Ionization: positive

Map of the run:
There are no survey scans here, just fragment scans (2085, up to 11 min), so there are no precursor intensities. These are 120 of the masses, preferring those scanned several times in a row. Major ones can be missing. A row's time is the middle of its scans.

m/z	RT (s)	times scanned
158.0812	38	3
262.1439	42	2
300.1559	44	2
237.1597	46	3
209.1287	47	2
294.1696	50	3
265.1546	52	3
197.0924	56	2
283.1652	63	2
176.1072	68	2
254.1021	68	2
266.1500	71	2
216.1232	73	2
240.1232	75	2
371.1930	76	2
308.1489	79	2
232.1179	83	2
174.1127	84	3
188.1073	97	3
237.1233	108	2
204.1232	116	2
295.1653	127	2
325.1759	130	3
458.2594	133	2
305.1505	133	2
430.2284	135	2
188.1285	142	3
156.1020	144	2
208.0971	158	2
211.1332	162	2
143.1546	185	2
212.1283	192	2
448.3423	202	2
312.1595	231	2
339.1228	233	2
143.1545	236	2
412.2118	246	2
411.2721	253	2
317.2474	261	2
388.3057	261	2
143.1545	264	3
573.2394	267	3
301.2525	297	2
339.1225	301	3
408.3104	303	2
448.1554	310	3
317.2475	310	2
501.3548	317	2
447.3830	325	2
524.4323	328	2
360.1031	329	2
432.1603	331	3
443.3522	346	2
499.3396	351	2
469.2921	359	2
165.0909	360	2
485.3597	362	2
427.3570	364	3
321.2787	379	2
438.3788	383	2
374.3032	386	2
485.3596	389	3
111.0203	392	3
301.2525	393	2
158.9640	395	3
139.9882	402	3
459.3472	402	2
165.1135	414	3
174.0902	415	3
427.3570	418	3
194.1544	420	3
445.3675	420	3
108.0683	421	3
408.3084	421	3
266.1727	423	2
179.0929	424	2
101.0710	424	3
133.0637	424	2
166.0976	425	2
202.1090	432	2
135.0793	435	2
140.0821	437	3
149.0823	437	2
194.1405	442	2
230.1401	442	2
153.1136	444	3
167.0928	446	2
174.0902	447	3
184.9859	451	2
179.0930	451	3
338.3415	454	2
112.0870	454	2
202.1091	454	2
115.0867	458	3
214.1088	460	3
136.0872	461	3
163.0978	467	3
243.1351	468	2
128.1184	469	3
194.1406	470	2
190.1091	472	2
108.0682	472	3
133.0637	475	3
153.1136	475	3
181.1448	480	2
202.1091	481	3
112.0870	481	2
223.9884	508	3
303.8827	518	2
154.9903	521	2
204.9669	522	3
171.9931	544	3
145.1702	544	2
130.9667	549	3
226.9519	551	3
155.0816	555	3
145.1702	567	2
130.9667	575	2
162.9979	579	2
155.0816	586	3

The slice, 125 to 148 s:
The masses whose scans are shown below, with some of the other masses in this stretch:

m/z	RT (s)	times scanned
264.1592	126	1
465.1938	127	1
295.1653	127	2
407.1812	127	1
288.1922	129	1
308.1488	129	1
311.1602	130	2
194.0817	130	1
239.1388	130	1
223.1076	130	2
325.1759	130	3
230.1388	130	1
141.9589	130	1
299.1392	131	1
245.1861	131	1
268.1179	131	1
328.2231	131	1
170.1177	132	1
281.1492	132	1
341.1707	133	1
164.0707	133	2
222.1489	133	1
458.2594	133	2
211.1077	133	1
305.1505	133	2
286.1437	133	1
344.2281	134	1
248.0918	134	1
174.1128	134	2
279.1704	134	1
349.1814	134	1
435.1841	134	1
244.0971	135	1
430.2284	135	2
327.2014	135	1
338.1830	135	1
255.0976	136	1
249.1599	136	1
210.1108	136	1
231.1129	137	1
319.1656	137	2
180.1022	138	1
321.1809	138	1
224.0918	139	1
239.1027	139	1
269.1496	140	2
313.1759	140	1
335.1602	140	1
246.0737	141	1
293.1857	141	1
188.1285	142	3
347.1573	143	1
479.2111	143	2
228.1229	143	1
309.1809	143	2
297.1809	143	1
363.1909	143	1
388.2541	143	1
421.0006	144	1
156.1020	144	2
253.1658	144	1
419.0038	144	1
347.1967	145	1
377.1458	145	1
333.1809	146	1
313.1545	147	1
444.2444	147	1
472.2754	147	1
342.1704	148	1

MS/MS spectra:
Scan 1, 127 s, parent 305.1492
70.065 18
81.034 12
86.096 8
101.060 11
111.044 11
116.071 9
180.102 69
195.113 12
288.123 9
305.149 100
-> Tentative composition C16H21N2O4+. Confidence 0.79.
Fragment ions: 305.149 = precursor | 288.123 = C16H18NO4+ (NH3 lost) | 195.113 = C10H15N2O2+ (C6H6O2 lost) | 180.102 = C10H14NO2+ (C6H7NO2 lost) | 116.071 = C5H10NO2+ (C11H11NO2 lost) | 111.044 = C6H7O2+ (C10H14N2O2 lost) | 101.060 = C5H9O2+ | 86.096 = C5H12N+ | 81.034 = C5H5O+ | 70.065 = C4H8N+

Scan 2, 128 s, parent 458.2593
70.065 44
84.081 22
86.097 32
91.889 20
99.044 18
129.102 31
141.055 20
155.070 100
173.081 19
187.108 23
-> Tentative formulas, best first: C19H40NO11+ 0.60. If C19H40NO11+: fragments: 173.081 C8H13O4+, 155.070 C8H11O3+, 141.055 C7H9O3+, 99.044 C5H7O2+.

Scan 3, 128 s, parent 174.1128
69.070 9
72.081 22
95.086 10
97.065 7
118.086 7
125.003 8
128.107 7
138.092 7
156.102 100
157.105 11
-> Composition C8H16NO3+; not identified further. Confidence 1.00.
Fragment ions: 156.102 = C8H14NO2+ (H2O lost) | 138.092 = C8H12NO+ (2 H2O lost) | 128.107 = C7H14NO+ (CH2O2 lost) | 118.086 = C5H12NO2+ (C3H4O lost) | 97.065 = C6H9O+ (C2H7NO2 lost) | 95.086 = C7H11+ (CH5NO3 lost) | 72.081 = C4H10N+ (C4H6O3 lost) | 69.070 = C5H9+ (C3H7NO3 lost)

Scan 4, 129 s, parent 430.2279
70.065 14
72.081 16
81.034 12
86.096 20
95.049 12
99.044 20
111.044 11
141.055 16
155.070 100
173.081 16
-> C17H36NO11+; most likely C17H32O11 as [M+NH4]+. No structure assigned. Confidence 0.92. Likely class: Organooxygen compounds.
Fragment ions: 173.081 = C8H13O4+ | 155.070 = C8H11O3+ | 141.055 = C7H9O3+ | 111.044 = C6H7O2+ | 99.044 = C5H7O2+ | 95.049 = C6H7O+ | 81.034 = C5H5O+

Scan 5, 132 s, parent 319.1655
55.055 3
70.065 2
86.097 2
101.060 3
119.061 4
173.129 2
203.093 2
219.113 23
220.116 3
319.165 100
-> Tentative composition C17H23N2O4+. Confidence 0.50.
Fragment ions: 319.165 = precursor | 219.113 = C12H15N2O2+ (C5H8O2 lost) | 173.129 = C8H17N2O2+ (C9H6O2 lost) | 119.061 = C7H7N2+ | 101.060 = C5H9O2+ | 86.097 = C5H12N+ | 70.065 = C4H8N+ | 55.055 = C4H7+
Chance of each structure for C17H23N2O4 [M]+: O=C(O)CCCCn1c[n+](CCCCC(=O)O)c2ccccc21 (in silico): 0.15 | other: 0.85

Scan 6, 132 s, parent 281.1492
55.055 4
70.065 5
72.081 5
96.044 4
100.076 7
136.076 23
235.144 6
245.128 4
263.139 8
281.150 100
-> Composition C14H21N2O4+; not identified further. Confidence 0.91.
Fragment ions: 281.150 = precursor | 263.139 = C14H19N2O3+ (H2O lost) | 245.128 = C14H17N2O2+ (2 H2O lost) | 235.144 = C13H19N2O2+ (CH2O2 lost) | 136.076 = C8H10NO+ (C6H11NO3 lost) | 100.076 = C5H10NO+ (C9H11NO3 lost) | 96.044 = C5H6NO+ (C9H15NO3 lost) | 72.081 = C4H10N+ | 70.065 = C4H8N+ | 55.055 = C4H7+

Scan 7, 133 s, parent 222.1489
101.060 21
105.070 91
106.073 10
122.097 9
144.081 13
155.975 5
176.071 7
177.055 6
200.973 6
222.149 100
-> Composition C13H20NO2+; not identified further. Confidence 1.00.
Fragment ions: 222.149 = precursor | 144.081 = C10H10N+ | 122.097 = C8H12N+ (C5H8O2 lost) | 105.070 = C8H9+ (C5H11NO2 lost) | 101.060 = C5H9O2+ (C8H11N lost)

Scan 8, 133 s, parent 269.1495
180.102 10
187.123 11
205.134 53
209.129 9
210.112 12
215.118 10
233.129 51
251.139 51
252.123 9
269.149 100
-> C13H21N2O4+; most likely C13H20N2O4 as [M+H]+. No structure assigned. Confidence 0.79.
Fragment ions: 269.149 = precursor | 252.123 = C13H18NO4+ (NH3 lost) | 251.139 = C13H19N2O3+ (H2O lost) | 233.129 = C13H17N2O2+ (2 H2O lost) | 215.118 = C13H15N2O+ (3 H2O lost) | 210.112 = C11H16NO3+ (C2H5NO lost) | 209.129 = C11H17N2O2+ (C2H4O2 lost) | 205.134 = C12H17N2O+ (CH2O2 + H2O lost) | 187.123 = C12H15N2+ | 180.102 = C10H14NO2+ (C3H7NO2 lost)

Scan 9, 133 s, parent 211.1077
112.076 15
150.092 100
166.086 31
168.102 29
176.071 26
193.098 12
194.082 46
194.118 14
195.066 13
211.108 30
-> Composition C10H15N2O3+; not identified further. Confidence 0.99.
Fragment ions: 211.108 = precursor | 194.082 = C10H12NO3+ (NH3 lost) | 193.098 = C10H13N2O2+ (H2O lost) | 176.071 = C10H10NO2+ (H2O + NH3 lost) | 168.102 = C9H14NO2+ (HNCO lost) | 166.086 = C9H12NO2+ (CH3NO lost) | 150.092 = C9H12NO+ (CH3NO2 lost) | 112.076 = C6H10NO+ (C4H5NO2 lost)

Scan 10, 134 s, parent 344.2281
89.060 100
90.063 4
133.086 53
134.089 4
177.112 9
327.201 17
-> heptaethylene glycol, OCCOCCOCCOCCOCCOCCOCCO; C14H30O8, [M+NH4]+. No standard was run. Confidence 0.96.
Fragment ions: 327.201 = C14H31O8+ (NH3 lost) | 177.112 = C8H17O4+ from *CCOCCOCCOCCO | 133.086 = C6H13O3+ from *CCOCCOCCO | 89.060 = C4H9O2+ from *CCOCCO
Chance of each structure for C14H30O8 [M+NH4]+: heptaethylene glycol, OCCOCCOCCOCCOCCOCCOCCO: 0.96 | other: 0.04

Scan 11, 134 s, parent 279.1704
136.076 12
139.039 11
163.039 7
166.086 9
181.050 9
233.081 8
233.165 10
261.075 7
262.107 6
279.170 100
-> Tentative composition C15H23N2O3+. Confidence 0.81.
Fragment ions: 279.170 = precursor | 233.165 = C14H21N2O+ (CH2O2 lost) | 166.086 = C9H12NO2+ (C6H11NO lost) | 163.039 = C9H7O3+ (C6H16N2 lost) | 139.039 = C7H7O3+ (C8H16N2 lost) | 136.076 = C8H10NO+ (C7H13NO2 lost)

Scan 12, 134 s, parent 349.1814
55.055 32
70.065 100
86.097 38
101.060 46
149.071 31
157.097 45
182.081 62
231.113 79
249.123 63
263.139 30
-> Low-mass fragments fit 101.060 C5H9O2+, 86.097 C5H12N+, 70.065 C4H8N+, 55.055 C4H7+.

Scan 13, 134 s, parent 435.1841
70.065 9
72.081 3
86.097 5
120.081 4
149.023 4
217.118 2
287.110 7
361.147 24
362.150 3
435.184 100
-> Comes out with scan 4, and together they fit one molecule, C17H32O11, as [M+NH4]+ there and [M+Na]+ here. Without that clue: Low-mass fragments fit 120.081 C8H10N+, 86.097 C5H12N+, 72.081 C4H10N+, 70.065 C4H8N+.

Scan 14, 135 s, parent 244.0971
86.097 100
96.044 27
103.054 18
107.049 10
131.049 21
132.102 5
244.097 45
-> Tentative composition C14H14NO3+.

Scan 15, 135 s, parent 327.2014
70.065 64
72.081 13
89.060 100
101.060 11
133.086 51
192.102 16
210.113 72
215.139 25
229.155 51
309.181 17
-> Elutes with scan 10, and together they fit one molecule, C14H30O8, as [M+NH4]+ there and [M+H]+ here. Without that clue: Low-mass fragments fit 133.086 C6H13O3+, 101.060 C5H9O2+, 89.060 C4H9O2+, 72.081 C4H10N+, 70.065 C4H8N+.

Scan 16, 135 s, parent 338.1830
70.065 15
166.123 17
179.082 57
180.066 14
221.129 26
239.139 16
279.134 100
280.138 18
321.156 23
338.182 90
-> Tentative composition C15H24N5O4+. Confidence 0.51.
Fragment ions: 338.182 = precursor | 321.156 = C15H21N4O4+ (NH3 lost) | 279.134 = C14H19N2O4+ (CH5N3 lost) | 239.139 = C12H19N2O3+ (C3H5N3O lost) | 221.129 = C12H17N2O2+ (C3H7N3O2 lost) | 180.066 = C9H10NO3+ (C6H14N4O lost) | 179.082 = C9H11N2O2+ (C6H13N3O2 lost) | 166.123 = C10H16NO+ (C5H8N4O3 lost) | 70.065 = C4H8N+

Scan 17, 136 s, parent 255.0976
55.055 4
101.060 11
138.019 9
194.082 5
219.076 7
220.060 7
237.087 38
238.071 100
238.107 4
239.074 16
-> Composition C11H15N2O5+; not identified further. Confidence 1.00.
Fragment ions: 238.071 = C11H12NO5+ (NH3 lost) | 237.087 = C11H13N2O4+ (H2O lost) | 220.060 = C11H10NO4+ (H2O + NH3 lost) | 219.076 = C11H11N2O3+ (2 H2O lost) | 194.082 = C10H12NO3+ (CH3NO2 lost) | 138.019 = C6H4NO3+ (C5H11NO2 lost) | 101.060 = C5H9O2+ (C6H6N2O3 lost) | 55.055 = C4H7+

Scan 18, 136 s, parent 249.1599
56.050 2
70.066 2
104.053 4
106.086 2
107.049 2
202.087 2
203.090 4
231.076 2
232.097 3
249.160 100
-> Tentative composition C14H21N2O2+. A better scan would help confirm this.

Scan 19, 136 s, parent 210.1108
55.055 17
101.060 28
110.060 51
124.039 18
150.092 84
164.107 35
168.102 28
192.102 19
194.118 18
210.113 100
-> Low-mass fragments fit 164.107 C10H14NO+, 150.092 C9H12NO+, 124.039 C6H6NO2+, 110.060 C6H8NO+, 101.060 C5H9O2+, 55.055 C4H7+.

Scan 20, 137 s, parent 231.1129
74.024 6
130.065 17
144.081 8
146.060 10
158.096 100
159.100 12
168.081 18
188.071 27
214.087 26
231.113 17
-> Level 2: Tetrahydroharman-3-carboxylic acid | C13H14N2O2 | [M+H]+ | CC1NC(C(=O)O)Cc2c1[nH]c1ccccc21. Class: Alkaloids and derivatives > Harmala alkaloids.
Fragment ions: 231.113 = precursor | 214.087 = C13H12NO2+ (NH3 lost) | 188.071 = C11H10NO2+ (C2H5N lost) | 168.081 = C12H10N+ (CH5NO2 lost) | 158.096 = C11H12N+ (C2H3NO2 lost) | 146.060 = C9H8NO+ (C4H7NO lost) | 144.081 = C10H10N+ (C3H5NO2 lost) | 130.065 = C9H8N+ indolylmethyl (quinolinium) | 74.024 = C2H4NO2+ (C11H11N lost)

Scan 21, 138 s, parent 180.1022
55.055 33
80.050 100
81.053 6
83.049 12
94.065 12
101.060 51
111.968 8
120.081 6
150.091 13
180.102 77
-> Composition C10H14NO2+; not identified further. Confidence 0.99.
Fragment ions: 180.102 = precursor | 150.091 = C9H12NO+ (CH2O lost) | 120.081 = C8H10N+ (C2H4O2 lost) | 101.060 = C5H9O2+ (C5H5N lost) | 94.065 = C6H8N+ (C4H6O2 lost) | 83.049 = C5H7O+ (C5H7NO lost) | 80.050 = C5H6N+ (C5H8O2 lost) | 55.055 = C4H7+ (C6H7NO2 lost)

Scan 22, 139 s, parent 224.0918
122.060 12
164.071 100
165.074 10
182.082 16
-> C11H14NO4+; most likely C11H13NO4 as [M+H]+. No structure assigned. Confidence 1.00. Likely class: Phenylpropanoic acids.
Fragment ions: 182.082 = C9H12NO3+ (C2H2O lost) | 164.071 = C9H10NO2+ (C2H4O2 lost) | 122.060 = C7H8NO+ (C4H6O3 lost)
Chance of each structure for C11H13NO4 [M+H]+: 3-(3-acetamido-4-hydroxyphenyl)propanoic acid, CC(=O)Nc1cc(CCC(=O)O)ccc1O: 0.26 | other: 0.74

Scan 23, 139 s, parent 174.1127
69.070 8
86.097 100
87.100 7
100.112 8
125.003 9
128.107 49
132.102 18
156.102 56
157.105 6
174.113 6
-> C8H16NO3+; most likely C8H15NO3 as [M+H]+. No structure assigned. Confidence 0.97.
Fragment ions: 174.113 = precursor | 156.102 = C8H14NO2+ (H2O lost) | 132.102 = C6H14NO2+ (C2H2O lost) | 128.107 = C7H14NO+ (CH2O2 lost) | 100.112 = C6H14N+ (C2H2O3 lost) | 86.097 = C5H12N+ (C3H4O3 lost) | 69.070 = C5H9+ (C3H7NO3 lost)
Chance of each structure for C8H15NO3 [M+H]+: N-acetyl-l-leucine, CC(=O)NC(CC(C)C)C(=O)O: 0.08 | acetyl (2S,3S)-2-amino-3-methylpentanoate, CCC(C)C(N)C(=O)OC(C)=O: 0.04 | N-Acetyl-allo-isoleucine, CCC(C)C(NC(C)=O)C(=O)O: 0.04 | N-acetyl-d-norleucine, CCCCC(NC(C)=O)C(=O)O: 0.03 | other: 0.81

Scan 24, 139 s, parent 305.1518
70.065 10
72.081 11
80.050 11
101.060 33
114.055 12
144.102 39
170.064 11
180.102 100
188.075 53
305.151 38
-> C13H25N2O4S+; most likely C13H24N2O4S as [M+H]+. No structure assigned. Confidence 0.79.
Fragment ions: 305.151 = precursor | 188.075 = C8H14NO2S+ (C5H11NO2 lost) | 180.102 = C10H14NO2+ | 170.064 = C8H12NOS+ (C5H13NO3 lost) | 144.102 = C7H14NO2+ (C6H11NO2S lost) | 114.055 = C5H8NO2+ (C8H17NO2S lost) | 101.060 = C5H9O2+ | 80.050 = C5H6N+ | 72.081 = C4H10N+ | 70.065 = C4H8N+

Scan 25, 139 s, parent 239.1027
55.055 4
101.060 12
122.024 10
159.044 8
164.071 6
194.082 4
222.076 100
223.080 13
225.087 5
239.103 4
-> Composition C11H15N2O4+; not identified further. Confidence 0.97.
Fragment ions: 239.103 = precursor | 225.087 = C10H13N2O4+ (CH2 lost) | 222.076 = C11H12NO4+ (NH3 lost) | 194.082 = C10H12NO3+ (CH3NO lost) | 164.071 = C9H10NO2+ (C2H5NO2 lost) | 159.044 = C10H7O2+ | 122.024 = C6H4NO2+ (C5H11NO2 lost) | 101.060 = C5H9O2+ (C6H6N2O2 lost) | 55.055 = C4H7+ (C7H8N2O4 lost)

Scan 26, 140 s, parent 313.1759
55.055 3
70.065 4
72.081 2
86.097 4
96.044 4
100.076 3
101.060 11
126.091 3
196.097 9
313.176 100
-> Composition C15H25N2O5+; not identified further. This ion alone may not settle the call. Confidence 0.94.
Fragment ions: 313.176 = precursor | 196.097 = C10H14NO3+ (C5H11NO2 lost) | 126.091 = C7H12NO+ (C8H13NO4 lost) | 101.060 = C5H9O2+ | 100.076 = C5H10NO+ | 96.044 = C5H6NO+ | 86.097 = C5H12N+ | 72.081 = C4H10N+ | 70.065 = C4H8N+ | 55.055 = C4H7+

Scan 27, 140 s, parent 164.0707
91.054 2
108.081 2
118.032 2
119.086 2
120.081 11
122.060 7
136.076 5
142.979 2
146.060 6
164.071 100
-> Composition C9H10NO2+; not identified further. Possibly formed in the source. Confidence 0.99.
Fragment ions: 164.071 = precursor | 146.060 = C9H8NO+ (H2O lost) | 136.076 = C8H10NO+ (CO lost) | 122.060 = C7H8NO+ (C2H2O lost) | 120.081 = C8H10N+ (CO2 lost) | 108.081 = C7H10N+ (C2O2 lost) | 91.054 = C7H7+ (C2H3NO2 lost)

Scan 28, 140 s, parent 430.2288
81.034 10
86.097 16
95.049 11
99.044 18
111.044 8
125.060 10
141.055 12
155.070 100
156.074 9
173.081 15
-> C17H36NO11+; most likely C17H32O11 as [M+NH4]+. No structure assigned. Confidence 0.93. Likely class: Organooxygen compounds.
Fragment ions: 173.081 = C8H13O4+ | 155.070 = C8H11O3+ | 141.055 = C7H9O3+ | 125.060 = C7H9O2+ | 111.044 = C6H7O2+ | 99.044 = C5H7O2+ | 95.049 = C6H7O+ | 81.034 = C5H5O+

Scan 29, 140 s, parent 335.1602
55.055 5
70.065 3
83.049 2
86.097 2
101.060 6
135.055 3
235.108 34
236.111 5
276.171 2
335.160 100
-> Tentative composition C17H23N2O5+. A better scan would help confirm this. Confidence 0.77.
Fragment ions: 335.160 = precursor | 235.108 = C12H15N2O3+ (C5H8O2 lost) | 135.055 = C7H7N2O+ | 101.060 = C5H9O2+ | 86.097 = C5H12N+ | 83.049 = C5H7O+ | 70.065 = C4H8N+ | 55.055 = C4H7+

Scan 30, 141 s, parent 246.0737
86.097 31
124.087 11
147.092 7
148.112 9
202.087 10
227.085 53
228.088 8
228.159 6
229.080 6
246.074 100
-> Comes out with scan 22, and together they fit one molecule, C11H13NO4, as [M+H]+ there and [M+Na]+ here. That would make the ion C11H13NNaO4+.

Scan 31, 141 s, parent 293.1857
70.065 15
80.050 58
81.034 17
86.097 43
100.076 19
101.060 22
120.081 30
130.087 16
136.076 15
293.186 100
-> Tentative composition C16H25N2O3+. Confidence 0.61.
Fragment ions: 293.186 = precursor | 136.076 = C8H10NO+ (C8H15NO2 lost) | 130.087 = C6H12NO2+ (C10H13NO lost) | 120.081 = C8H10N+ (C8H15NO3 lost) | 101.060 = C5H9O2+ (C11H16N2O lost) | 100.076 = C5H10NO+ (C11H15NO2 lost) | 86.097 = C5H12N+ | 81.034 = C5H5O+ | 80.050 = C5H6N+ | 70.065 = C4H8N+

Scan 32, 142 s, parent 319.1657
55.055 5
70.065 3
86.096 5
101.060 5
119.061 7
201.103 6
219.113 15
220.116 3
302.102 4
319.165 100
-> Tentative composition C17H23N2O4+. A better scan would help confirm this. Confidence 0.67.
Fragment ions: 319.165 = precursor | 219.113 = C12H15N2O2+ (C5H8O2 lost) | 201.103 = C12H13N2O+ (C5H10O3 lost) | 119.061 = C7H7N2+ | 101.060 = C5H9O2+ | 86.096 = C5H12N+ | 70.065 = C4H8N+ | 55.055 = C4H7+

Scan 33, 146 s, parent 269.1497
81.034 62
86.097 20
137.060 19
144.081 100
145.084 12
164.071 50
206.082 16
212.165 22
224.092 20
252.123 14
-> Composition C13H21N2O4+; not identified further. Confidence 0.98.
Fragment ions: 252.123 = C13H18NO4+ (NH3 lost) | 224.092 = C11H14NO4+ (C2H7N lost) | 206.082 = C11H12NO3+ | 164.071 = C9H10NO2+ (C4H11NO2 lost) | 144.081 = C10H10N+ | 137.060 = C8H9O2+ (C5H12N2O2 lost) | 86.097 = C5H12N+ (C8H9NO4 lost) | 81.034 = C5H5O+ (C8H16N2O3 lost)

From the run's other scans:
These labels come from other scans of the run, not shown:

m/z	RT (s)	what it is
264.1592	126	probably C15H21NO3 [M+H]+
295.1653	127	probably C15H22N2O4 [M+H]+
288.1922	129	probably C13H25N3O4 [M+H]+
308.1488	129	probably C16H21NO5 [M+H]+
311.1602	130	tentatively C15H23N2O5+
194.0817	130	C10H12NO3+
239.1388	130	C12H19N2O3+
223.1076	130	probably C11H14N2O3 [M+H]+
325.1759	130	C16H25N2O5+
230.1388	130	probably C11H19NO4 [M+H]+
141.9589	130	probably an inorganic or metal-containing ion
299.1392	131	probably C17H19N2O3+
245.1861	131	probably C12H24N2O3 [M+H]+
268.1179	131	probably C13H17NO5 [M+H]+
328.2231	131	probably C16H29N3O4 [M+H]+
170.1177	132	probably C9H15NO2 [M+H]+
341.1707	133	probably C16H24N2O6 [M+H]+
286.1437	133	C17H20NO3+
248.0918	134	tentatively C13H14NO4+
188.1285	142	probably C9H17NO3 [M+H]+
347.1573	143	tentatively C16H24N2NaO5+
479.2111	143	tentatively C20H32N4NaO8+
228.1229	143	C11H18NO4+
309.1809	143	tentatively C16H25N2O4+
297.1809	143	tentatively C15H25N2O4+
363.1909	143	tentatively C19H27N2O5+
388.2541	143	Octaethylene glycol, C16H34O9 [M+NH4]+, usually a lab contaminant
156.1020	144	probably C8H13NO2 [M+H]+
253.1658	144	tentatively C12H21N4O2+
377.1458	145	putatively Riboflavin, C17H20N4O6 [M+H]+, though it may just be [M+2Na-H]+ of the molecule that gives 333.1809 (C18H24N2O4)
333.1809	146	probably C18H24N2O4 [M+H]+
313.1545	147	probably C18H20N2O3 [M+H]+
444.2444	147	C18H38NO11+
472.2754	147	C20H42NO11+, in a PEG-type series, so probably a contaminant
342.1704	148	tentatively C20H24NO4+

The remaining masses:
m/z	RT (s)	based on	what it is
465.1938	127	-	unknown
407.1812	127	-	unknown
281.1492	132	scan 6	C14H21N2O4+
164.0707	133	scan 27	C9H10NO2+
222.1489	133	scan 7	C13H20NO2+
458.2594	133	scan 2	unknown
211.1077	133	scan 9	C10H15N2O3+
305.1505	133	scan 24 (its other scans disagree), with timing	probably C13H24N2O4S [M+H]+, though it may just be [M+H-2H2O]+ of the molecule that gives 341.1707 (C16H24N2O6)
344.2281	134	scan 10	heptaethylene glycol, C14H30O8 [M+NH4]+, usually a lab contaminant
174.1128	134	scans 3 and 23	probably C8H15NO3 [M+H]+
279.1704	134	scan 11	tentatively C15H23N2O3+
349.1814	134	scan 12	unknown
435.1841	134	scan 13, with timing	probably [M+Na]+ of the molecule that gives 430.2284 (C17H32O11)
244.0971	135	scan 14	tentatively C14H14NO3+
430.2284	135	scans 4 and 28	probably C17H32O11 [M+NH4]+
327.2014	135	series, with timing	probably [M+H]+ of the molecule that gives 344.2281 (heptaethylene glycol), usually a lab contaminant
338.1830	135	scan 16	tentatively C15H24N5O4+
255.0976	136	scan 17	C11H15N2O5+
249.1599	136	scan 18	tentatively C14H21N2O2+
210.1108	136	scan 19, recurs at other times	unknown (perhaps background, or a peak's tail)
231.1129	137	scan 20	putatively Tetrahydroharman-3-carboxylic acid, C13H14N2O2 [M+H]+
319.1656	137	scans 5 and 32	tentatively C17H23N2O4+
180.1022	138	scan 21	C10H14NO2+
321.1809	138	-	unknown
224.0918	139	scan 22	probably C11H13NO4 [M+H]+
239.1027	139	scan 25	C11H15N2O4+
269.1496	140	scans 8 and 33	probably C13H20N2O4 [M+H]+
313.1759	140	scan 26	probably C15H25N2O5+
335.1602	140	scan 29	tentatively C17H23N2O5+
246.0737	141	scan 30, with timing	probably [M+Na]+ of the molecule that gives 224.0918 (C11H13NO4)
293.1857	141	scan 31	tentatively C16H25N2O3+
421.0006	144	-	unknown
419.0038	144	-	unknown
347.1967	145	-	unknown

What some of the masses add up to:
- At 134 s, 2 masses probably come from one molecule, heptaethylene glycol (C14H30O8), usually a lab contaminant: 344.2281 [M+NH4]+ and 327.2014 [M+H]+.
- At 135 s, 2 masses probably come from one molecule, C17H32O11: 430.2284 [M+NH4]+ and 435.1841 [M+Na]+.
- At 139 s, 2 masses probably come from one molecule, C11H13NO4: 224.0918 [M+H]+ and 246.0737 [M+Na]+.